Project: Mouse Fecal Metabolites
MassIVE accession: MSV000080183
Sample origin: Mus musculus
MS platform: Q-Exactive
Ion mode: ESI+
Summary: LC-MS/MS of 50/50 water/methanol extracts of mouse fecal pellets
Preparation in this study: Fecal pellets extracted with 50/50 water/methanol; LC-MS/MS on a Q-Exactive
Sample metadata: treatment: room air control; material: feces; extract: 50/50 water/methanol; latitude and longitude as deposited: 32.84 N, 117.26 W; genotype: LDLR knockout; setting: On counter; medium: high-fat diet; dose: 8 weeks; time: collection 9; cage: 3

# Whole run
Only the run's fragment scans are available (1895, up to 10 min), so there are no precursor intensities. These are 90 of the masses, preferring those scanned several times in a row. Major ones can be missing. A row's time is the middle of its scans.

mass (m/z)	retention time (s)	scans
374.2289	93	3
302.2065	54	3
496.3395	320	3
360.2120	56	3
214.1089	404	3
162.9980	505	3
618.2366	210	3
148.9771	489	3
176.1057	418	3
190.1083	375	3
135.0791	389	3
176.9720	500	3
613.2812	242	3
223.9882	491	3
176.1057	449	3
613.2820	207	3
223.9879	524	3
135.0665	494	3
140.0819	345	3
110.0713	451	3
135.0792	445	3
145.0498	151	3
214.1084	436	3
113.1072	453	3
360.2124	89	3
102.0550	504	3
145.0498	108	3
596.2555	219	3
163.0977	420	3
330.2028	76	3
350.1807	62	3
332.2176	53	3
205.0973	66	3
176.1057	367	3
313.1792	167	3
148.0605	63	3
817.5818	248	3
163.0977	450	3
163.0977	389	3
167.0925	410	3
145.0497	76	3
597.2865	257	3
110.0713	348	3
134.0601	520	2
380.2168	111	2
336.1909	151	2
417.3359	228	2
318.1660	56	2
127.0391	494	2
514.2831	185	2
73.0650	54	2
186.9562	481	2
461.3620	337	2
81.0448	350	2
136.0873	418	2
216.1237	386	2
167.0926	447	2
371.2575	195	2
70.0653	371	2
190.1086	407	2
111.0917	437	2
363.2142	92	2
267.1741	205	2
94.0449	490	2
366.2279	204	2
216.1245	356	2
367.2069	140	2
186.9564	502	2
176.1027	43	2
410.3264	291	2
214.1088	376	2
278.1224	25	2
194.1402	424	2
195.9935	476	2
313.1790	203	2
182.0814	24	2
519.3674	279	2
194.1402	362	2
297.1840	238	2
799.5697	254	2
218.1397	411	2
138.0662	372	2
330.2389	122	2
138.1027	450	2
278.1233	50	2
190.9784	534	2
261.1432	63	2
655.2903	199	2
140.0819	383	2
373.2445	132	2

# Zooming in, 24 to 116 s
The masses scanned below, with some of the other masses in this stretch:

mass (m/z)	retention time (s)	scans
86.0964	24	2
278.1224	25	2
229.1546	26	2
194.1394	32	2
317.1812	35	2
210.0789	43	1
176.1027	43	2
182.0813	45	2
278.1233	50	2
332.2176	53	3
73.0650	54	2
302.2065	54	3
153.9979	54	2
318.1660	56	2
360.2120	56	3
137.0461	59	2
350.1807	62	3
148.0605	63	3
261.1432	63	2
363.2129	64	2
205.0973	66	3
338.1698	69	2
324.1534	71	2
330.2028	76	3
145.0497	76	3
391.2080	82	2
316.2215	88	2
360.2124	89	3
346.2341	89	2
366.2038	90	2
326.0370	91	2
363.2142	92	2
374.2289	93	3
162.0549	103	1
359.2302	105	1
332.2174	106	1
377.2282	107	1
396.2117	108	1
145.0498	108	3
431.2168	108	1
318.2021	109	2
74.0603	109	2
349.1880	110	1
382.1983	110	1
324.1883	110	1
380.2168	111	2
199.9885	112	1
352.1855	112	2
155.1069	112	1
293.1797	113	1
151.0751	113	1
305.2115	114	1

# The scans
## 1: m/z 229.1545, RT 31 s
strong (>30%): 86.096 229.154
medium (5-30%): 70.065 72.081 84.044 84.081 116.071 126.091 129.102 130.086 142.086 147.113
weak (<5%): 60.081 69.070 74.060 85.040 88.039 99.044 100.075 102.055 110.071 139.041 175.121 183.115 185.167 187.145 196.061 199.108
Ion C11H21N2O3+, likely [M+H]+ of C11H20N2O3; structure open.
Annotated peaks:
- 60.081 = C3H10N+ loss of C8H11NO3
- 69.070 = C5H9+ loss of C6H12N2O3
- 70.065 = C4H8N+ loss of C7H13NO3
- 72.081 = C4H10N+ loss of C7H11NO3
- 74.060 = C3H8NO+ loss of C8H13NO2
- 84.044 = C4H6NO+ loss of C7H15NO2
- 84.081 = C5H10N+ loss of C6H11NO3
- 85.040 = C3H5N2O+ loss of C8H16O2
- 86.096 = C5H12N+ loss of C6H9NO3
- 88.039 = C3H6NO2+ loss of C8H15NO
- 99.044 = C5H7O2+ loss of C6H14N2O
- 100.075 = C5H10NO+ loss of C6H11NO2
- 102.055 = C4H8NO2+ loss of C7H13NO
- 116.071 = C5H10NO2+ loss of C6H11NO
- 126.091 = C7H12NO+ loss of C4H9NO2
- 129.102 = C6H13N2O+ loss of C5H8O2
- 130.086 = C6H12NO2+ loss of C5H9NO
- 142.086 = C7H12NO2+ loss of C4H9NO
- 147.113 = C6H15N2O2+ loss of C5H6O
- 187.145 = C9H19N2O2+ loss of C2H2O
- 199.108 = C9H15N2O3+ loss of C2H6
- 229.154 = C11H21N2O3+ (precursor)

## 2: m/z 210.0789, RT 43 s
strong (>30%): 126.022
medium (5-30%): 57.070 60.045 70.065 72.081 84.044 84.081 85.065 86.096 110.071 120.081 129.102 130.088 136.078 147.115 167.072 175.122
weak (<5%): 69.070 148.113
Ion C7H16NO4S+, likely [M+H]+ of C7H15NO4S; structure open. Likely class: Fatty Acyls.
Annotated peaks:
- 57.070 = C4H9+ loss of C3H7NO4S
- 60.045 = C2H6NO+ loss of C5H10O3S
- 69.070 = C5H9+ loss of C2H7NO4S
- 70.065 = C4H8N+ loss of C3H8O4S
- 72.081 = C4H10N+ loss of C3H6O4S
- 84.044 = C4H6NO+
- 84.081 = C5H10N+ loss of C2H6O4S
- 85.065 = C5H9O+ loss of C2H7NO3S
- 86.096 = C5H12N+ loss of C2H4O4S
- 126.022 = C2H8NO3S+ loss of C5H8O
Chance of each structure for C7H15NO4S [M+H]+:
- Tau-C5:0, CCCCC(=O)NCCS(=O)(=O)O (in silico), p=0.08
- CC(C)CC(=O)NCCS(=O)(=O)O (in silico), p=0.04
- something else, p=0.88

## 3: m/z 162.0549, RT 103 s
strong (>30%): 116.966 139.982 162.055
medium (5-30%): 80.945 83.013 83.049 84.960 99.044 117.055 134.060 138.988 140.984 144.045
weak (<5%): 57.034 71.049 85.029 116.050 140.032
Ion formula C9H8NO2+; adduct and structure open. Much of the strong signal is not assigned to this ion.

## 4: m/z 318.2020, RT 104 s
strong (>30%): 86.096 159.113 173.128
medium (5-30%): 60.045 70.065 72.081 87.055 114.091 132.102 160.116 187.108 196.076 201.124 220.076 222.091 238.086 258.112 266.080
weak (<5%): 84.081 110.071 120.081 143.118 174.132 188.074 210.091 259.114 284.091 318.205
Ion C14H28N3O5+, likely [M+H]+ of C14H27N3O5; structure open. Likely class: Carboxylic acids and derivatives.
Annotated peaks:
- 60.045 = C2H6NO+
- 70.065 = C4H8N+
- 72.081 = C4H10N+
- 86.096 = C5H12N+
- 87.055 = C3H7N2O+
- 114.091 = C6H12NO+
- 120.081 = C8H10N+
- 132.102 = C6H14NO2+ loss of C8H14N2O3
- 143.118 = C7H15N2O+ loss of C7H13NO4
- 159.113 = C7H15N2O2+ loss of C7H13NO3
- 173.128 = C8H17N2O2+ loss of C6H11NO3
- 187.108 = C8H15N2O3+ loss of C6H13NO2
- 201.124 = C9H17N2O3+ loss of C5H11NO2
- 318.205 = C14H28N3O5+ (precursor)
Chance of each structure for C14H27N3O5 [M+H]+:
- Ser-Val-Ile, CCC(C)C(NC(=O)C(NC(=O)C(N)CO)C(C)C)C(=O)O, p=0.20
- Ser-Val-Leu, CC(C)CC(NC(=O)C(NC(=O)C(N)CO)C(C)C)C(=O)O, p=0.15
- Ser-Leu-Val, CC(C)CC(NC(=O)C(N)CO)C(=O)NC(C(=O)O)C(C)C, p=0.07
- something else, p=0.58

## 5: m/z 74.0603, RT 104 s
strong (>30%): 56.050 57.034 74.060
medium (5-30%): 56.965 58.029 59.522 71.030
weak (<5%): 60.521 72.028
Ion C3H8NO+, likely [M+H]+ of C3H7NO; structure open.
Annotated peaks:
- 56.050 = C3H6N+ loss of H2O
- 57.034 = C3H5O+ loss of NH3
- 58.029 = C2H4NO+ loss of CH4
- 74.060 = C3H8NO+ (precursor)
Chance of each structure for C3H7NO [M+H]+:
- Aminoacetone, CC(=O)CN, p=0.27
- Propanamide, CCC(N)=O, p=0.04
- 3-Aminopropanal, NCCC=O, p=0.03
- something else, p=0.66

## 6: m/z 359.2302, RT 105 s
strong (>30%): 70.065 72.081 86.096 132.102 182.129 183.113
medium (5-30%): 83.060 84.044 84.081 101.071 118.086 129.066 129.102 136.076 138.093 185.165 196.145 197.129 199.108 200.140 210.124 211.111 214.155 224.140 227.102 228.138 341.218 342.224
[M+H]+ of C16H30N4O5; a weak lead is Gln-Val-Leu, CC(C)CC(NC(=O)C(NC(=O)C(N)CCC(N)=O)C(C)C)C(=O)O or something close to it.
Annotated peaks:
- 70.065 = C4H8N+
- 72.081 = C4H10N+
- 83.060 = C4H7N2+
- 84.044 = C4H6NO+
- 84.081 = C5H10N+
- 86.096 = C5H12N+
- 101.071 = C4H9N2O+
- 118.086 = C5H12NO2+
- 129.066 = C5H9N2O2+
- 129.102 = C6H13N2O+
- 132.102 = C6H14NO2+
- 136.076 = C8H10NO+
- 182.129 = C9H16N3O+ loss of C7H15NO4
- 183.113 = C9H15N2O2+ loss of C7H16N2O3
- 185.165 = C10H21N2O+ loss of C6H10N2O4
- 196.145 = C10H18N3O+ loss of C6H13NO4
- 197.129 = C10H17N2O2+ loss of C6H14N2O3
- 199.108 = C9H15N2O3+ loss of C7H16N2O2
- 200.140 = C9H18N3O2+ loss of C7H13NO3
- 210.124 = C10H16N3O2+ loss of C6H15NO3
- 214.155 = C10H20N3O2+ loss of C6H11NO3
- 224.140 = C11H18N3O2+ loss of C5H13NO3
- 227.102 = C10H15N2O4+ loss of C6H16N2O
- 228.138 = C15H18NO+
- 341.218 = C16H29N4O4+ loss of H2O
Chance of each structure for C16H30N4O5 [M+H]+:
- Gln-Val-Leu, CC(C)CC(NC(=O)C(NC(=O)C(N)CCC(N)=O)C(C)C)C(=O)O, p=0.33
- Gln-Val-Ile, CCC(C)C(NC(=O)C(NC(=O)C(N)CCC(N)=O)C(C)C)C(=O)O, p=0.12
- something else, p=0.55

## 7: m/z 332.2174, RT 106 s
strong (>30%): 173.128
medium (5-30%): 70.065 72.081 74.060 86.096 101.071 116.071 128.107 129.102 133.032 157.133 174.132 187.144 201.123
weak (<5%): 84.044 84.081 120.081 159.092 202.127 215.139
Ion C15H30N3O5+, likely [M+H]+ of C15H29N3O5; structure open.
Annotated peaks:
- 70.065 = C4H8N+
- 72.081 = C4H10N+
- 74.060 = C3H8NO+
- 86.096 = C5H12N+
- 101.071 = C4H9N2O+
- 116.071 = C5H10NO2+
- 120.081 = C8H10N+
- 128.107 = C7H14NO+
- 129.102 = C6H13N2O+
- 157.133 = C8H17N2O+ loss of C7H13NO4
- 173.128 = C8H17N2O2+ loss of C7H13NO3
- 187.144 = C9H19N2O2+ loss of C6H11NO3
- 201.123 = C9H17N2O3+ loss of C6H13NO2
- 215.139 = C10H19N2O3+ loss of C5H11NO2
Chance of each structure for C15H29N3O5 [M+H]+:
- Thr-Val-Leu, CC(C)CC(NC(=O)C(NC(=O)C(N)C(C)O)C(C)C)C(=O)O, p=0.20
- Thr-Val-Ile, CCC(C)C(NC(=O)C(NC(=O)C(N)C(C)O)C(C)C)C(=O)O, p=0.14
- something else, p=0.66

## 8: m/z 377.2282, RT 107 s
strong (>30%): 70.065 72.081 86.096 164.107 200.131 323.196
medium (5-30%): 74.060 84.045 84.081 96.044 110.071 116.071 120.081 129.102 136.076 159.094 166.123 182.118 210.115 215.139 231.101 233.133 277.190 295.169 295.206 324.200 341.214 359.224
Ion C17H33N2O7+, likely [M+H]+ of C17H32N2O7; structure open.
Annotated peaks:
- 70.065 = C4H8N+
- 72.081 = C4H10N+
- 74.060 = C3H8NO+
- 84.045 = C4H6NO+
- 84.081 = C5H10N+
- 86.096 = C5H12N+
- 96.044 = C5H6NO+
- 116.071 = C5H10NO2+
- 120.081 = C8H10N+
- 129.102 = C6H13N2O+
- 136.076 = C8H10NO+
- 164.107 = C10H14NO+
- 166.123 = C10H16NO+
- 182.118 = C10H16NO2+ loss of C7H17NO5
- 200.131 = C13H16N2+•
- 215.139 = C10H19N2O3+ loss of C7H14O4
- 231.101 = C14H15O3+
- 277.190 = C16H25N2O2+
- 323.196 = C17H27N2O4+ loss of 3 H2O

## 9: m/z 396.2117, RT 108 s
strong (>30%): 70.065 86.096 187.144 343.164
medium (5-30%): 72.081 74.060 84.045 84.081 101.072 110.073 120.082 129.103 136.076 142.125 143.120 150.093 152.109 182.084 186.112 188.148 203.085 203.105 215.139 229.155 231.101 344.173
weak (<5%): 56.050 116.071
Ion C19H30N3O6+, likely [M+H]+ of C19H29N3O6; structure open.
Annotated peaks:
- 56.050 = C3H6N+
- 70.065 = C4H8N+
- 72.081 = C4H10N+
- 74.060 = C3H8NO+
- 84.045 = C4H6NO+
- 84.081 = C5H10N+
- 86.096 = C5H12N+
- 101.072 = C4H9N2O+
- 129.103 = C6H13N2O+
- 136.076 = C8H10NO+
- 186.112 = C9H16NO3+
- 187.144 = C9H19N2O2+
- 203.085 = C16H11+
- 215.139 = C10H19N2O3+ loss of C9H11NO3
- 229.155 = C11H21N2O3+ loss of C8H9NO3
- 231.101 = C14H15O3+ loss of C5H15N3O3
- 343.164 = C19H23N2O4+ loss of 2 H2O + NH3
Chance of each structure for C19H29N3O6 [M+H]+:
- Leu-Thr-Tyr, CC(C)CC(N)C(=O)NC(C(=O)NC(Cc1ccc(O)cc1)C(=O)O)C(C)O, p=0.08
- Thr-Leu-Tyr, CC(C)CC(NC(=O)C(N)C(C)O)C(=O)NC(Cc1ccc(O)cc1)C(=O)O, p=0.03
- something else, p=0.89

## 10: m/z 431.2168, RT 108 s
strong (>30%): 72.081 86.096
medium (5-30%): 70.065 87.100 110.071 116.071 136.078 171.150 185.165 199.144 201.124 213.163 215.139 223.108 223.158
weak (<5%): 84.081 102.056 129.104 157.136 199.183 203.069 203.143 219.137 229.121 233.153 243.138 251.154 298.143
Ion C18H31N4O8+, likely [M+H]+ of C18H30N4O8; structure open.
Annotated peaks:
- 70.065 = C4H8N+
- 72.081 = C4H10N+
- 84.081 = C5H10N+
- 86.096 = C5H12N+
- 102.056 = C4H8NO2+
- 110.071 = C5H8N3+
- 116.071 = C5H10NO2+
- 171.150 = C9H19N2O+
- 185.165 = C10H21N2O+
- 199.144 = C10H19N2O2+
- 201.124 = C9H17N2O3+
- 213.163 = C16H21+
- 215.139 = C10H19N2O3+
- 219.137 = C14H19O2+
- 223.108 = C11H15N2O3+
Chance of each structure for C18H30N4O8 [M+H]+:
- CC(C)CC(NC(=O)C(CC(=O)O)NC(=O)C(N)CO)C(=O)N1CCCC1C(=O)O (in silico), p=0.09
- CCC(C)C(NC(=O)C(CC(=O)O)NC(=O)C(N)CO)C(=O)N1CCCC1C(=O)O (in silico), p=0.03
- something else, p=0.88

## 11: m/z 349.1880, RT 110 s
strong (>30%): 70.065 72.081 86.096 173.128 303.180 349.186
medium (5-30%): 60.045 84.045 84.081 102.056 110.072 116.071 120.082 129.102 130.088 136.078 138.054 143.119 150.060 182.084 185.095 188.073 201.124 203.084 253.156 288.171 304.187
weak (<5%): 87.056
Ion formula probably C17H25N4O4+. This ion alone may not settle the call.
Annotated peaks:
- 60.045 = C2H6NO+
- 70.065 = C4H8N+
- 72.081 = C4H10N+
- 84.045 = C4H6NO+
- 84.081 = C5H10N+
- 86.096 = C5H12N+
- 87.056 = C3H7N2O+
- 102.056 = C4H8NO2+
- 116.071 = C5H10NO2+
- 129.102 = C6H13N2O+
- 138.054 = C7H8NO2+
- 173.128 = C8H17N2O2+ loss of C9H8N2O2
- 182.084 = C12H10N2+•
- 185.095 = C11H11N3+•
- 201.124 = C9H17N2O3+ loss of C8H8N2O
- 253.156 = C13H21N2O3+ loss of C4H4N2O
- 288.171 = C16H22N3O2+ loss of CH3NO2
- 303.180 = C16H23N4O2+ loss of CH2O2
- 349.186 = C17H25N4O4+ (precursor)

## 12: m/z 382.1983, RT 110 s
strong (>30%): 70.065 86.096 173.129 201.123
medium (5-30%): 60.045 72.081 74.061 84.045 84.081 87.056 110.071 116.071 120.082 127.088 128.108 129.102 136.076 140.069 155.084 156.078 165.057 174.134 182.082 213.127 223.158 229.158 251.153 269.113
[M+H]+ of C18H27N3O6; a weak lead is Tyr-Thr-Val, CC(C)C(NC(=O)C(NC(=O)C(N)Cc1ccc(O)cc1)C(C)O)C(=O)O or something close to it. This scan alone may not settle the call.
Annotated peaks:
- 60.045 = C2H6NO+
- 70.065 = C4H8N+
- 72.081 = C4H10N+
- 74.061 = C3H8NO+
- 84.045 = C4H6NO+
- 84.081 = C5H10N+
- 86.096 = C5H12N+
- 87.056 = C3H7N2O+
- 110.071 = C5H8N3+
- 116.071 = C5H10NO2+
- 129.102 = C6H13N2O+
- 136.076 = C8H10NO+
- 173.129 = C8H17N2O2+
- 182.082 = C9H12NO3+
- 201.123 = C9H17N2O3+ loss of C9H11NO3
- 213.127 = C15H17O+ loss of C3H11N3O5
- 229.158 = C16H21O+ loss of C2H7N3O5
- 269.113 = C12H17N2O5+ loss of C6H11NO
Chance of each structure for C18H27N3O6 [M+H]+:
- Tyr-Thr-Val, CC(C)C(NC(=O)C(NC(=O)C(N)Cc1ccc(O)cc1)C(C)O)C(=O)O, p=0.33
- something else, p=0.67

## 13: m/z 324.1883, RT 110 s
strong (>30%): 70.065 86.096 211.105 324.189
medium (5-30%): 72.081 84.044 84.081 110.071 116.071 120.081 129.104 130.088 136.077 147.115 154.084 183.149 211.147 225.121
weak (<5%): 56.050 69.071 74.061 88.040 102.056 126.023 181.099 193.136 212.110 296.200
Ion C14H27N3NaO4+, likely [M+Na]+ of C14H27N3O4; structure open.
Annotated peaks:
- 56.050 = C3H6N+
- 69.071 = C5H9+
- 70.065 = C4H8N+
- 72.081 = C4H10N+
- 74.061 = C3H8NO+
- 84.044 = C4H6NO+
- 84.081 = C5H10N+
- 86.096 = C5H12N+
- 88.040 = C3H6NO2+
- 102.056 = C4H8NO2+
- 110.071 = C5H8N3+
- 116.071 = C5H10NO2+
- 120.081 = C8H10N+
- 154.084 = C6H13NNaO2+ loss of C8H14N2O2
- 183.149 = C10H19N2O+ loss of C4H8NNaO3
- 211.105 = C8H16N2NaO3+ loss of C6H11NO
- 225.121 = C9H18N2NaO3+ loss of C5H9NO
- 324.189 = C14H27N3NaO4+ (precursor)

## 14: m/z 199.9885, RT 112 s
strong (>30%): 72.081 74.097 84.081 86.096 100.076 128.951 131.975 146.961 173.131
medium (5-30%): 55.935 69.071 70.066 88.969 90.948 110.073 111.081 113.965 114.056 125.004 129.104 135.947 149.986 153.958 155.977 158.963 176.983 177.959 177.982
Likely iron adduct ion: FeC5H8N2O3+.

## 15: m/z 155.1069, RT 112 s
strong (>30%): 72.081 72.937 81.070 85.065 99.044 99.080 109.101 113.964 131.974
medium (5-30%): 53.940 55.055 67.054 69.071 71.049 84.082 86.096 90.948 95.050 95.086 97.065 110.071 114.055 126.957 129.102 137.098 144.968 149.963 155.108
Losses from the precursor: CH2O2 to 109.101, C4H8 to 99.044, C2H4O2 to 95.086. By mass alone: 109.101 C8H13+, 95.086 C7H11+, 95.050 C6H7O+, 86.096 C5H12N+, 84.082 C5H10N+, 81.070 C6H9+, 69.071 C5H9+, 67.054 C5H7+, 55.055 C4H7+. Often a marker: 86.096 (leucine or isoleucine immonium); isomers are possible.

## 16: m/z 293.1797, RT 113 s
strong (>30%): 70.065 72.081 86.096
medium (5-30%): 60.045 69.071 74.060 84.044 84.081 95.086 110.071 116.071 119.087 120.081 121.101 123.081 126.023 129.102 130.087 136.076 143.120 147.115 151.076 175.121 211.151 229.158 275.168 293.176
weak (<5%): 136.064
Losses from the precursor: H2O to 275.168. By mass alone: 121.101 C9H13+, 120.081 C8H10N+, 95.086 C7H11+, 86.096 C5H12N+, 84.081 C5H10N+, 84.044 C4H6NO+, 74.060 C3H8NO+, 72.081 C4H10N+, 70.065 C4H8N+, 69.071 C5H9+, 60.045 C2H6NO+. Often a marker: 86.096 (leucine or isoleucine immonium), 84.081 (lysine or pipecolate immonium), 70.065 (proline immonium); isomers are possible. Ranked ion formulas (unconfirmed): C11H25N4O5+, score 0.08.

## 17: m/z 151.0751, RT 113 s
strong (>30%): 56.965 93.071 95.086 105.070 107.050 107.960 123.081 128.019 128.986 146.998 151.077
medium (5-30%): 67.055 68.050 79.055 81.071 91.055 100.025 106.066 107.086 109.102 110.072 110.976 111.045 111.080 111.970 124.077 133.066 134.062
Ion formula C9H11O2+; adduct and structure open.

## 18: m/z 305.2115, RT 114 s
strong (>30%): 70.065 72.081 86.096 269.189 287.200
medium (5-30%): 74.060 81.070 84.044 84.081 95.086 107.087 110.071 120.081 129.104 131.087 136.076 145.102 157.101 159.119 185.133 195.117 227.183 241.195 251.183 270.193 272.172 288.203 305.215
Losses from the precursor: 2 H2O to 269.189, CH2O2 + H2O to 241.195. By mass alone: 157.101 C12H13+, 145.102 C11H13+, 95.086 C7H11+, 86.096 C5H12N+, 84.081 C5H10N+, 84.044 C4H6NO+, 81.070 C6H9+, 74.060 C3H8NO+, 72.081 C4H10N+, 70.065 C4H8N+. Often a marker: 86.096 (leucine or isoleucine immonium), 84.081 (lysine or pipecolate immonium), 84.044 (glutamate or glutamine fragment); isomers are possible.

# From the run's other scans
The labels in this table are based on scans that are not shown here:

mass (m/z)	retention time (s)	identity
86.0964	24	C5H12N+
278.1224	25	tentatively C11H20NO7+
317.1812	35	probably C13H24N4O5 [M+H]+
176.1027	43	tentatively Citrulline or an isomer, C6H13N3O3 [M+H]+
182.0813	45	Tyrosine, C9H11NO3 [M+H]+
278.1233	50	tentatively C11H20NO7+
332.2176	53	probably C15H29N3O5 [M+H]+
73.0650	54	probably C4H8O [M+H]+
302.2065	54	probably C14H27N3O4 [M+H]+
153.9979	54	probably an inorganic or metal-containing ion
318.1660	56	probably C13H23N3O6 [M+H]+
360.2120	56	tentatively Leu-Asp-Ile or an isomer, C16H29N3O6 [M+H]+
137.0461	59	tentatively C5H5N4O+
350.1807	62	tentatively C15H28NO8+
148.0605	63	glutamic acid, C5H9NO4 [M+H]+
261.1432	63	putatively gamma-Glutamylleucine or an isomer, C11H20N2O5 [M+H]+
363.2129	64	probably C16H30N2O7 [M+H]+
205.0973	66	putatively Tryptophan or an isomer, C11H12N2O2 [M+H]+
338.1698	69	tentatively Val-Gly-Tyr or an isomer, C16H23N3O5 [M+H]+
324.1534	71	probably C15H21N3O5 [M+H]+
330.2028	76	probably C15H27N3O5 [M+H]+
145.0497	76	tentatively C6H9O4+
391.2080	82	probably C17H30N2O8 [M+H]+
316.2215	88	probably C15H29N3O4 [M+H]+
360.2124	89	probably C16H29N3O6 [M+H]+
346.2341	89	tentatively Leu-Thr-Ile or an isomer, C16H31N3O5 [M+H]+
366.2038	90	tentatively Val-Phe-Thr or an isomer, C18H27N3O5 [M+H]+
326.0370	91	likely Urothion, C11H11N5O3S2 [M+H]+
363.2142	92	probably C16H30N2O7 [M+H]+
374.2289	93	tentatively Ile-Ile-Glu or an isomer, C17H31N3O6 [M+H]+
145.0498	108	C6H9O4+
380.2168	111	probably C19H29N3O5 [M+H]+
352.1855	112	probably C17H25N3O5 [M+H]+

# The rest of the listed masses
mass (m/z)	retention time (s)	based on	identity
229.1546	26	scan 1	probably C11H20N2O3 [M+H]+
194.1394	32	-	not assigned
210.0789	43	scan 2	probably C7H15NO4S [M+H]+
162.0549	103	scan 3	probably C9H8NO2+ (the spectrum may be mixed)
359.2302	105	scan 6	tentatively Gln-Val-Leu or an isomer, C16H30N4O5 [M+H]+
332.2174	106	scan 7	probably C15H29N3O5 [M+H]+
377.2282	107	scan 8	probably C17H32N2O7 [M+H]+
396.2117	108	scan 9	probably C19H29N3O6 [M+H]+
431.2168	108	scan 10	probably C18H30N4O8 [M+H]+
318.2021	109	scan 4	probably C14H27N3O5 [M+H]+
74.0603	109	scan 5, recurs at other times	probably C3H7NO [M+H]+ (perhaps background, or a peak's tail)
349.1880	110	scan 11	tentatively C17H25N4O4+
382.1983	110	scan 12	tentatively Tyr-Thr-Val or an isomer, C18H27N3O6 [M+H]+
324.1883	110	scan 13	probably C14H27N3O4 [M+Na]+
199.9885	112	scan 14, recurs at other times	probably an iron adduct ion (perhaps background, or a peak's tail)
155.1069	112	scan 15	not assigned
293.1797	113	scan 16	not assigned
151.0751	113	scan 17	probably C9H11O2+
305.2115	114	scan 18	not assigned